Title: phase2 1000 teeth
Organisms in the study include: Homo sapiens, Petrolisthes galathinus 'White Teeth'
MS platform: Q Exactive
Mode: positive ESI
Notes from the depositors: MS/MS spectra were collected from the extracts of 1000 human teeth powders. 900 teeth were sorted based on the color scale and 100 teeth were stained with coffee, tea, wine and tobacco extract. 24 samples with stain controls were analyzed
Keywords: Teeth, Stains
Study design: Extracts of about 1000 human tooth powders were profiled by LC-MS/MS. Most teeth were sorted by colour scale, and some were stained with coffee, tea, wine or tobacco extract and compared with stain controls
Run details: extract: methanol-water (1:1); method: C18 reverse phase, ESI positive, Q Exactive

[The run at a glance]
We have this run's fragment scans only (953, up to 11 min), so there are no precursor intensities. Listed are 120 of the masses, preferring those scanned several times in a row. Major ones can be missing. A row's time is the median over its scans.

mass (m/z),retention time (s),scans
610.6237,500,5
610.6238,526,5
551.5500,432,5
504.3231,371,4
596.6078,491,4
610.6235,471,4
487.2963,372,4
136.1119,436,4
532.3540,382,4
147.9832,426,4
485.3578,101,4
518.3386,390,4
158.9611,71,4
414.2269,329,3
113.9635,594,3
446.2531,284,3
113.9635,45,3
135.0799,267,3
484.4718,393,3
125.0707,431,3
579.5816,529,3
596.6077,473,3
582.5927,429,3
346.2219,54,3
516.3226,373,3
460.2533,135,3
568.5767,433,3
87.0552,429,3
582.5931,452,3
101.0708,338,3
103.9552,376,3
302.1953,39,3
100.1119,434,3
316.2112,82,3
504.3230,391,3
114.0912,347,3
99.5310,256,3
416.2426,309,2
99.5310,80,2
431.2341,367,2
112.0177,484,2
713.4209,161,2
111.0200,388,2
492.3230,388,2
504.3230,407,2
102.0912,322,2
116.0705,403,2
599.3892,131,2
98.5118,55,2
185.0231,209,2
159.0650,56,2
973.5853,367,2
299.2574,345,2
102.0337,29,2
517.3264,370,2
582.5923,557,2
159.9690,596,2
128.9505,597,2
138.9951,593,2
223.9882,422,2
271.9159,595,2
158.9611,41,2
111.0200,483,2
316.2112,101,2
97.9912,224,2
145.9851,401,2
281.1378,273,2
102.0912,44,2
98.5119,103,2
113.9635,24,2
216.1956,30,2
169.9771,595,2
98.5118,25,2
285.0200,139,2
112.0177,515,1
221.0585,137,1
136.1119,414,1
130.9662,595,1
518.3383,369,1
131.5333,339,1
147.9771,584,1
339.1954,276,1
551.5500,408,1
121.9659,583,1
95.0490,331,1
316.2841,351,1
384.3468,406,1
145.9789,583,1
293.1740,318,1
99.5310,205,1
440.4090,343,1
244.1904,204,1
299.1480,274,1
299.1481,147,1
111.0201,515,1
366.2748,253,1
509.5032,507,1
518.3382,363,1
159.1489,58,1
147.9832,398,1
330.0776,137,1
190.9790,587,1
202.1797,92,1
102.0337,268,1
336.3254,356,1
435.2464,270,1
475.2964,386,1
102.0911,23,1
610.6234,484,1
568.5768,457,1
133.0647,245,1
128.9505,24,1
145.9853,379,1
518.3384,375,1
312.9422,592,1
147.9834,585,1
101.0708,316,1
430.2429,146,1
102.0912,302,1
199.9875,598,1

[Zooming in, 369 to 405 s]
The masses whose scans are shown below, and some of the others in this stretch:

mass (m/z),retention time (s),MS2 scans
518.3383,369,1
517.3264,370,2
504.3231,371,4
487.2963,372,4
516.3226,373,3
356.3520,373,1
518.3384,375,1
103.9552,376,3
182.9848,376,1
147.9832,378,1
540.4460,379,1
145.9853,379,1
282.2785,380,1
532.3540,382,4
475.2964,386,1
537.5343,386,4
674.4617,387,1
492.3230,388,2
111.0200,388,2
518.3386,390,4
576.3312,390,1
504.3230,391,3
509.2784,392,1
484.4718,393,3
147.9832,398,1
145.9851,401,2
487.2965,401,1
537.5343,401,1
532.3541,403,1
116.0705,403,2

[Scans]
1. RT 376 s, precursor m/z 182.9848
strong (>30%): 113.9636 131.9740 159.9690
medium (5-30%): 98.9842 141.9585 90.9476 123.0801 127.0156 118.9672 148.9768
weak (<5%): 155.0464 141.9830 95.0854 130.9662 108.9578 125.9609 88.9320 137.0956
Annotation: Probably not a sample metabolite as such: iron adduct ion, FeC5H7N2O2+. Estimated probability 0.93.

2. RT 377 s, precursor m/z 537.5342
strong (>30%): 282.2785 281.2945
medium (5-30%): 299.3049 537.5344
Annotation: [M+H]+ of C34H68N2O2; probably N-[2-(hexadecanoylamino)ethyl]hexadecanamide, CCCCCCCCCCCCCCCC(=O)NCCNC(=O)CCCCCCCCCCCCCCC or a near isomer. Estimated probability 0.73.
Assigned peaks: 281.2945: C18H37N2+ | 282.2785: C18H36NO+ | 299.3049: C18H39N2O+ | 537.5344: C34H69N2O2+ (precursor)

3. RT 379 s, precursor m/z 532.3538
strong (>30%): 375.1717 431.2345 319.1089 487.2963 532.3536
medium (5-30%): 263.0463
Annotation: Precursor loses C2H7N to 487.2963. Ranked ion formulas (unconfirmed): C31H51NO4P+, score 0.44.

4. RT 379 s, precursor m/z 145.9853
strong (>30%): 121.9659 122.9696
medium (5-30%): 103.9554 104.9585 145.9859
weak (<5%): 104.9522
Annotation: Reads as inorganic or metal-containing ion. Estimated probability 0.80.

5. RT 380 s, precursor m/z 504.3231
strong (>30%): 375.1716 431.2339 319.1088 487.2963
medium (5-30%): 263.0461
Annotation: [M+NH4]+ of C29H43O4P; best candidate, uncertain: CC(C)(C)c1cc2c(c(C(C)(C)C)c1)OP(=O)(O)Oc1c(cc(C(C)(C)C)cc1C(C)(C)C)C2. Estimated probability 0.63.
Possible structures for C29H43O4P [M+NH4]+ (probability): 63% CC(C)(C)c1cc2c(c(C(C)(C)C)c1)OP(=O)(O)Oc1c(cc(C(C)(C)C)cc1C(C)(C)C)C2 | 37% other
Assigned peaks: 263.0461: C13H12O4P+ | 319.1088: C17H20O4P+ | 375.1716: C21H28O4P+ | 431.2339: C25H36O4P+ (C4H11N lost) | 487.2963: C29H44O4P+ (NH3 lost)

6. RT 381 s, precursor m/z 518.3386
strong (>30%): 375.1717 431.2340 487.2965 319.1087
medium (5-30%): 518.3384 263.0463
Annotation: Precursor loses CH5N to 487.2965. Ranked ion formulas (unconfirmed): C30H49NO4P+, score 0.38.

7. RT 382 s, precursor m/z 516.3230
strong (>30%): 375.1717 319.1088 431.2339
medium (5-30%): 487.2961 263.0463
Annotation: Ion formula probably C30H47NO4P+. Another ion of the same compound would help confirm this. Estimated probability 0.89.
Assigned peaks: 263.0463: C13H12O4P+ | 319.1088: C17H20O4P+ | 375.1717: C21H28O4P+ | 431.2339: C25H36O4P+ (C5H11N lost) | 487.2961: C29H44O4P+ (CH3N lost)

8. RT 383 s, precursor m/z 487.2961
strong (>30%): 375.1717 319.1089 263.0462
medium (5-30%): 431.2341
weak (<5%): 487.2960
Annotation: Comes out with scan 5, and the two masses fit one molecule, C29H43O4P, as [M+NH4]+ there and [M+H]+ here. [M+H]+ of C29H43O4P; best candidate, uncertain: CC(C)(C)c1cc2c(c(C(C)(C)C)c1)OP(=O)(O)Oc1c(cc(C(C)(C)C)cc1C(C)(C)C)C2. Estimated probability 0.54. Likely class: Organic phosphoric acids and derivatives.
Possible structures for C29H43O4P [M+H]+ (probability): 54% CC(C)(C)c1cc2c(c(C(C)(C)C)c1)OP(=O)(O)Oc1c(cc(C(C)(C)C)cc1C(C)(C)C)C2 | 4% CC(C)(C)c1ccc2c(C(C)(C)C)c1Cc1c(C(C)(C)C)ccc(c1C(C)(C)C)OP(=O)(O)O2 | 4% COP1(=O)Oc2c(cc(C(C)(C)C)cc2C(C)(C)C)-c2cc(C(C)(C)C)cc(C(C)(C)C)c2O1 | 4% CC(C)(C)c1cc2c(c(C(C)(C)C)c1)Cc1c(cc(C(C)(C)C)cc1C(C)(C)C)OP(=O)(O)O2 | 34% other
Assigned peaks: 263.0462: C13H12O4P+ | 319.1089: C17H20O4P+ | 375.1717: C21H28O4P+ | 431.2341: C25H36O4P+ (C4H8 lost) | 487.2960: C29H44O4P+ (precursor)

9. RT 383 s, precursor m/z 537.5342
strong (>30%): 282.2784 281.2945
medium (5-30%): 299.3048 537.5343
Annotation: [M+H]+ of C34H68N2O2; probably N-[2-(hexadecanoylamino)ethyl]hexadecanamide, CCCCCCCCCCCCCCCC(=O)NCCNC(=O)CCCCCCCCCCCCCCC or a near isomer. Estimated probability 0.73.
Assigned peaks: 281.2945: C18H37N2+ | 282.2784: C18H36NO+ | 299.3048: C18H39N2O+ | 537.5343: C34H69N2O2+ (precursor)

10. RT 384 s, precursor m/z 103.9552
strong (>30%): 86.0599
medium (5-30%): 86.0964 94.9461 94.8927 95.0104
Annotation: Unassigned.

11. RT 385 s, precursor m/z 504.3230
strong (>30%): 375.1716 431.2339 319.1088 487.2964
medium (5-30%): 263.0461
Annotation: [M+NH4]+ of C29H43O4P; best candidate, uncertain: CC(C)(C)c1cc2c(c(C(C)(C)C)c1)OP(=O)(O)Oc1c(cc(C(C)(C)C)cc1C(C)(C)C)C2. Estimated probability 0.63.
Possible structures for C29H43O4P [M+NH4]+ (probability): 63% CC(C)(C)c1cc2c(c(C(C)(C)C)c1)OP(=O)(O)Oc1c(cc(C(C)(C)C)cc1C(C)(C)C)C2 | 37% other
Assigned peaks: 263.0461: C13H12O4P+ | 319.1088: C17H20O4P+ | 375.1716: C21H28O4P+ | 431.2339: C25H36O4P+ (C4H11N lost) | 487.2964: C29H44O4P+ (NH3 lost)

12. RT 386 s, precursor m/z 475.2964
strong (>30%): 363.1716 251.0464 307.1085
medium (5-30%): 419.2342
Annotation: [M+H]+ of C28H43O4P; best candidate, uncertain: bis(2,4-ditert-butylphenyl) hydrogen phosphate, CC(C)(C)c1ccc(OP(=O)(O)Oc2ccc(C(C)(C)C)cc2C(C)(C)C)c(C(C)(C)C)c1. Estimated probability 0.51.
Possible structures for C28H43O4P [M+H]+ (probability): 51% bis(2,4-ditert-butylphenyl) hydrogen phosphate, CC(C)(C)c1ccc(OP(=O)(O)Oc2ccc(C(C)(C)C)cc2C(C)(C)C)c(C(C)(C)C)c1 | 49% other
Assigned peaks: 251.0464: C12H12O4P+ | 307.1085: C16H20O4P+ | 363.1716: C20H28O4P+ | 419.2342: C24H36O4P+ (C4H8 lost)

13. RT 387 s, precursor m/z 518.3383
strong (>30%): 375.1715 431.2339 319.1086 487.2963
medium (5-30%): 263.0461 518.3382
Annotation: Precursor loses CH5N to 487.2963. Ranked ion formulas (unconfirmed): C30H49NO4P+, score 0.40.

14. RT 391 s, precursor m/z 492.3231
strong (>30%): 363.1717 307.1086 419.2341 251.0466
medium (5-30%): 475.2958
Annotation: Elutes with scan 12, and the two masses fit one molecule, C28H43O4P, as [M+H]+ there and [M+NH4]+ here. [M+NH4]+ of C28H43O4P; best candidate, uncertain: bis(2,4-ditert-butylphenyl) hydrogen phosphate, CC(C)(C)c1ccc(OP(=O)(O)Oc2ccc(C(C)(C)C)cc2C(C)(C)C)c(C(C)(C)C)c1. Estimated probability 0.64.
Possible structures for C28H43O4P [M+NH4]+ (probability): 64% bis(2,4-ditert-butylphenyl) hydrogen phosphate, CC(C)(C)c1ccc(OP(=O)(O)Oc2ccc(C(C)(C)C)cc2C(C)(C)C)c(C(C)(C)C)c1 | 4% bis(2,6-ditert-butylphenyl) hydrogen phosphate, CC(C)(C)c1cccc(C(C)(C)C)c1OP(=O)(O)Oc1c(C(C)(C)C)cccc1C(C)(C)C | 3% bis(3,5-ditert-butylphenyl) hydrogen phosphate, CC(C)(C)c1cc(OP(=O)(O)Oc2cc(C(C)(C)C)cc(C(C)(C)C)c2)cc(C(C)(C)C)c1 | 29% other
Assigned peaks: 251.0466: C12H12O4P+ | 307.1086: C16H20O4P+ | 363.1717: C20H28O4P+ | 419.2341: C24H36O4P+ (C4H11N lost) | 475.2958: C28H44O4P+ (NH3 lost)

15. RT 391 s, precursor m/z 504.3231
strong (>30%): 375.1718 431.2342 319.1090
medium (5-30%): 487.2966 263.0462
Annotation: [M+NH4]+ of C29H43O4P; best candidate, uncertain: CC(C)(C)c1cc2c(c(C(C)(C)C)c1)OP(=O)(O)Oc1c(cc(C(C)(C)C)cc1C(C)(C)C)C2. Estimated probability 0.63.
Possible structures for C29H43O4P [M+NH4]+ (probability): 63% CC(C)(C)c1cc2c(c(C(C)(C)C)c1)OP(=O)(O)Oc1c(cc(C(C)(C)C)cc1C(C)(C)C)C2 | 37% other
Assigned peaks: 263.0462: C13H12O4P+ | 319.1090: C17H20O4P+ | 375.1718: C21H28O4P+ | 431.2342: C25H36O4P+ (C4H11N lost) | 487.2966: C29H44O4P+ (NH3 lost)

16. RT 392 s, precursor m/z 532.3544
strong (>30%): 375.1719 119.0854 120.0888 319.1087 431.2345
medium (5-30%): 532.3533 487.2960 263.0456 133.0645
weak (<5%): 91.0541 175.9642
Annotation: Precursor loses C2H7N to 487.2960.

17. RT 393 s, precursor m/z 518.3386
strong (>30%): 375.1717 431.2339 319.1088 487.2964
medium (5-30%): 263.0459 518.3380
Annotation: Precursor loses CH5N to 487.2964. Ranked ion formulas (unconfirmed): C30H49NO4P+, score 0.36.

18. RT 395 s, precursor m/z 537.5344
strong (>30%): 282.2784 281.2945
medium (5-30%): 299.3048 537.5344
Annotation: [M+H]+ of C34H68N2O2; probably N-[2-(hexadecanoylamino)ethyl]hexadecanamide, CCCCCCCCCCCCCCCC(=O)NCCNC(=O)CCCCCCCCCCCCCCC or a near isomer. Estimated probability 0.73.
Assigned peaks: 281.2945: C18H37N2+ | 282.2784: C18H36NO+ | 299.3048: C18H39N2O+ | 537.5344: C34H69N2O2+ (precursor)

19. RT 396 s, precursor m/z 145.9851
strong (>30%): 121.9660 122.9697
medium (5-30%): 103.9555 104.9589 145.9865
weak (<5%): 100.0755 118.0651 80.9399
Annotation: Reads as inorganic or metal-containing ion. Estimated probability 0.80.

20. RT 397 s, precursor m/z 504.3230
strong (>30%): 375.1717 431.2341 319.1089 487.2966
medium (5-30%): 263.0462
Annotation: [M+NH4]+ of C29H43O4P; best candidate, uncertain: CC(C)(C)c1cc2c(c(C(C)(C)C)c1)OP(=O)(O)Oc1c(cc(C(C)(C)C)cc1C(C)(C)C)C2. Estimated probability 0.63.
Possible structures for C29H43O4P [M+NH4]+ (probability): 63% CC(C)(C)c1cc2c(c(C(C)(C)C)c1)OP(=O)(O)Oc1c(cc(C(C)(C)C)cc1C(C)(C)C)C2 | 37% other
Assigned peaks: 263.0462: C13H12O4P+ | 319.1089: C17H20O4P+ | 375.1717: C21H28O4P+ | 431.2341: C25H36O4P+ (C4H11N lost) | 487.2966: C29H44O4P+ (NH3 lost)

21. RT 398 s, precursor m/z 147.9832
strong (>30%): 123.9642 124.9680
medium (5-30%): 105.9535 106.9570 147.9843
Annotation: Reads as inorganic or metal-containing ion. Estimated probability 0.80.

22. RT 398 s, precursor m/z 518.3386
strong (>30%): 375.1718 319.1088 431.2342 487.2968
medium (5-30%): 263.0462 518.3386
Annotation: Precursor loses CH5N to 487.2968. Ranked ion formulas (unconfirmed): C30H49NO4P+, score 0.36.

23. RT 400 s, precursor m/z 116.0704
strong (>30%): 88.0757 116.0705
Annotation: C5H10NO2+; most likely C5H9NO2 as [M+H]+. No structure assigned. Estimated probability 0.87.
Assigned peaks: 88.0757: C4H10NO+ (CO lost) | 116.0705: C5H10NO2+ (precursor)

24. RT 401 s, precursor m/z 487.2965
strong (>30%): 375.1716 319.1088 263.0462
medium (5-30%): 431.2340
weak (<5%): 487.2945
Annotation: [M+H]+ of C29H43O4P; best candidate, uncertain: CC(C)(C)c1cc2c(c(C(C)(C)C)c1)OP(=O)(O)Oc1c(cc(C(C)(C)C)cc1C(C)(C)C)C2. Estimated probability 0.54.
Possible structures for C29H43O4P [M+H]+ (probability): 54% CC(C)(C)c1cc2c(c(C(C)(C)C)c1)OP(=O)(O)Oc1c(cc(C(C)(C)C)cc1C(C)(C)C)C2 | 4% CC(C)(C)c1ccc2c(C(C)(C)C)c1Cc1c(C(C)(C)C)ccc(c1C(C)(C)C)OP(=O)(O)O2 | 4% COP1(=O)Oc2c(cc(C(C)(C)C)cc2C(C)(C)C)-c2cc(C(C)(C)C)cc(C(C)(C)C)c2O1 | 4% CC(C)(C)c1cc2c(c(C(C)(C)C)c1)Cc1c(cc(C(C)(C)C)cc1C(C)(C)C)OP(=O)(O)O2 | 34% other
Assigned peaks: 263.0462: C13H12O4P+ | 319.1088: C17H20O4P+ | 375.1716: C21H28O4P+ | 431.2340: C25H36O4P+ (C4H8 lost) | 487.2945: C29H44O4P+ (precursor)

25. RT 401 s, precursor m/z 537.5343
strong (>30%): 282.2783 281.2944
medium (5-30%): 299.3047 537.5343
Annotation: [M+H]+ of C34H68N2O2; probably N-[2-(hexadecanoylamino)ethyl]hexadecanamide, CCCCCCCCCCCCCCCC(=O)NCCNC(=O)CCCCCCCCCCCCCCC or a near isomer. Estimated probability 0.73.
Assigned peaks: 281.2944: C18H37N2+ | 282.2783: C18H36NO+ | 299.3047: C18H39N2O+ | 537.5343: C34H69N2O2+ (precursor)

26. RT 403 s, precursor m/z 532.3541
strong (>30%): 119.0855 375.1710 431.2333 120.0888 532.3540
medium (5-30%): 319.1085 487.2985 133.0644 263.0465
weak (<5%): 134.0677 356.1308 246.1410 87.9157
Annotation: Ion formula probably C31H48NO6+. The selected precursor is its M+2 isotope peak.

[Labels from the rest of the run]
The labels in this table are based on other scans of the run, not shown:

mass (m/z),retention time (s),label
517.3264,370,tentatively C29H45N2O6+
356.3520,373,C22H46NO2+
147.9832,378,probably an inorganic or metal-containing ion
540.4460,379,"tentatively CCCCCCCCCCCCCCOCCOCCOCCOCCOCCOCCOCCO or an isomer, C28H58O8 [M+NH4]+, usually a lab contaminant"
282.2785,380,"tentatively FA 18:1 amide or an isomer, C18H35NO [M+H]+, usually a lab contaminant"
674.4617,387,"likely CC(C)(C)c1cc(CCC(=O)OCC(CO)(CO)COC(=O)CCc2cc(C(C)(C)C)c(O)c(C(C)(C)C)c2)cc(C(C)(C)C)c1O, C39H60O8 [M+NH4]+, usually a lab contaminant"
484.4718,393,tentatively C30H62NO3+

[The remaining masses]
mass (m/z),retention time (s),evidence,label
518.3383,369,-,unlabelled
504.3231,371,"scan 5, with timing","probably [M+NH4]+ of the molecule that gives 487.2963 (C29H43O4P), usually a lab contaminant"
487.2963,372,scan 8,"tentatively CC(C)(C)c1cc2c(c(C(C)(C)C)c1)OP(=O)(O)Oc1c(cc(C(C)(C)C)cc1C(C)(C)C)C2, C29H43O4P [M+H]+, usually a lab contaminant"
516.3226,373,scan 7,tentatively C30H47NO4P+
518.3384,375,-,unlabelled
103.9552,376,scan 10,unlabelled
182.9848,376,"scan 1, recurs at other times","probably an iron adduct ion (perhaps background, or a peak's tail)"
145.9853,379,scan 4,probably an inorganic or metal-containing ion
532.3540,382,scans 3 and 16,unlabelled
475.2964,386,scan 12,"tentatively bis(2,4-ditert-butylphenyl) hydrogen phosphate, C28H43O4P [M+H]+, usually a lab contaminant"
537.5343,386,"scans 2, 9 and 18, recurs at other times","likely N-[2-(hexadecanoylamino)ethyl]hexadecanamide or an isomer, C34H68N2O2 [M+H]+, usually a lab contaminant (perhaps background, or a peak's tail)"
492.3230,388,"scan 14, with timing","probably [M+NH4]+ of the molecule that gives 475.2964 (C28H43O4P), usually a lab contaminant"
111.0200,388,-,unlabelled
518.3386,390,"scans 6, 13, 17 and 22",unlabelled
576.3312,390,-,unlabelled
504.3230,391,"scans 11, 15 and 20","tentatively CC(C)(C)c1cc2c(c(C(C)(C)C)c1)OP(=O)(O)Oc1c(cc(C(C)(C)C)cc1C(C)(C)C)C2, C29H43O4P [M+NH4]+, usually a lab contaminant"
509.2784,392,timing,"probably [M+Na]+ of the molecule that gives 504.3230 (C29H43O4P), usually a lab contaminant"
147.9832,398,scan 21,probably an inorganic or metal-containing ion
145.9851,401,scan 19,probably an inorganic or metal-containing ion
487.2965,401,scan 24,"tentatively CC(C)(C)c1cc2c(c(C(C)(C)C)c1)OP(=O)(O)Oc1c(cc(C(C)(C)C)cc1C(C)(C)C)C2, C29H43O4P [M+H]+, usually a lab contaminant"
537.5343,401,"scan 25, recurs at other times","likely N-[2-(hexadecanoylamino)ethyl]hexadecanamide or an isomer, C34H68N2O2 [M+H]+, usually a lab contaminant (perhaps background, or a peak's tail)"
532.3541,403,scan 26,perhaps an isotope peak of C31H48NO6+
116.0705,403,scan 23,probably C5H9NO2 [M+H]+

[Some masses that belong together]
- At 372 s, 2 masses probably come from one molecule, tentatively CC(C)(C)c1cc2c(c(C(C)(C)C)c1)OP(=O)(O)Oc1c(cc(C(C)(C)C)cc1C(C)(C)C)C2 (C29H43O4P), usually a lab contaminant: 487.2963 [M+H]+ and 504.3231 [M+NH4]+.
- At 386 s, 2 masses probably come from one molecule, tentatively bis(2,4-ditert-butylphenyl) hydrogen phosphate (C28H43O4P), usually a lab contaminant: 475.2964 [M+H]+ and 492.3230 [M+NH4]+.
- At 391 s, 2 masses probably come from one molecule, tentatively CC(C)(C)c1cc2c(c(C(C)(C)C)c1)OP(=O)(O)Oc1c(cc(C(C)(C)C)cc1C(C)(C)C)C2 (C29H43O4P), usually a lab contaminant: 504.3230 [M+NH4]+ and 509.2784 [M+Na]+.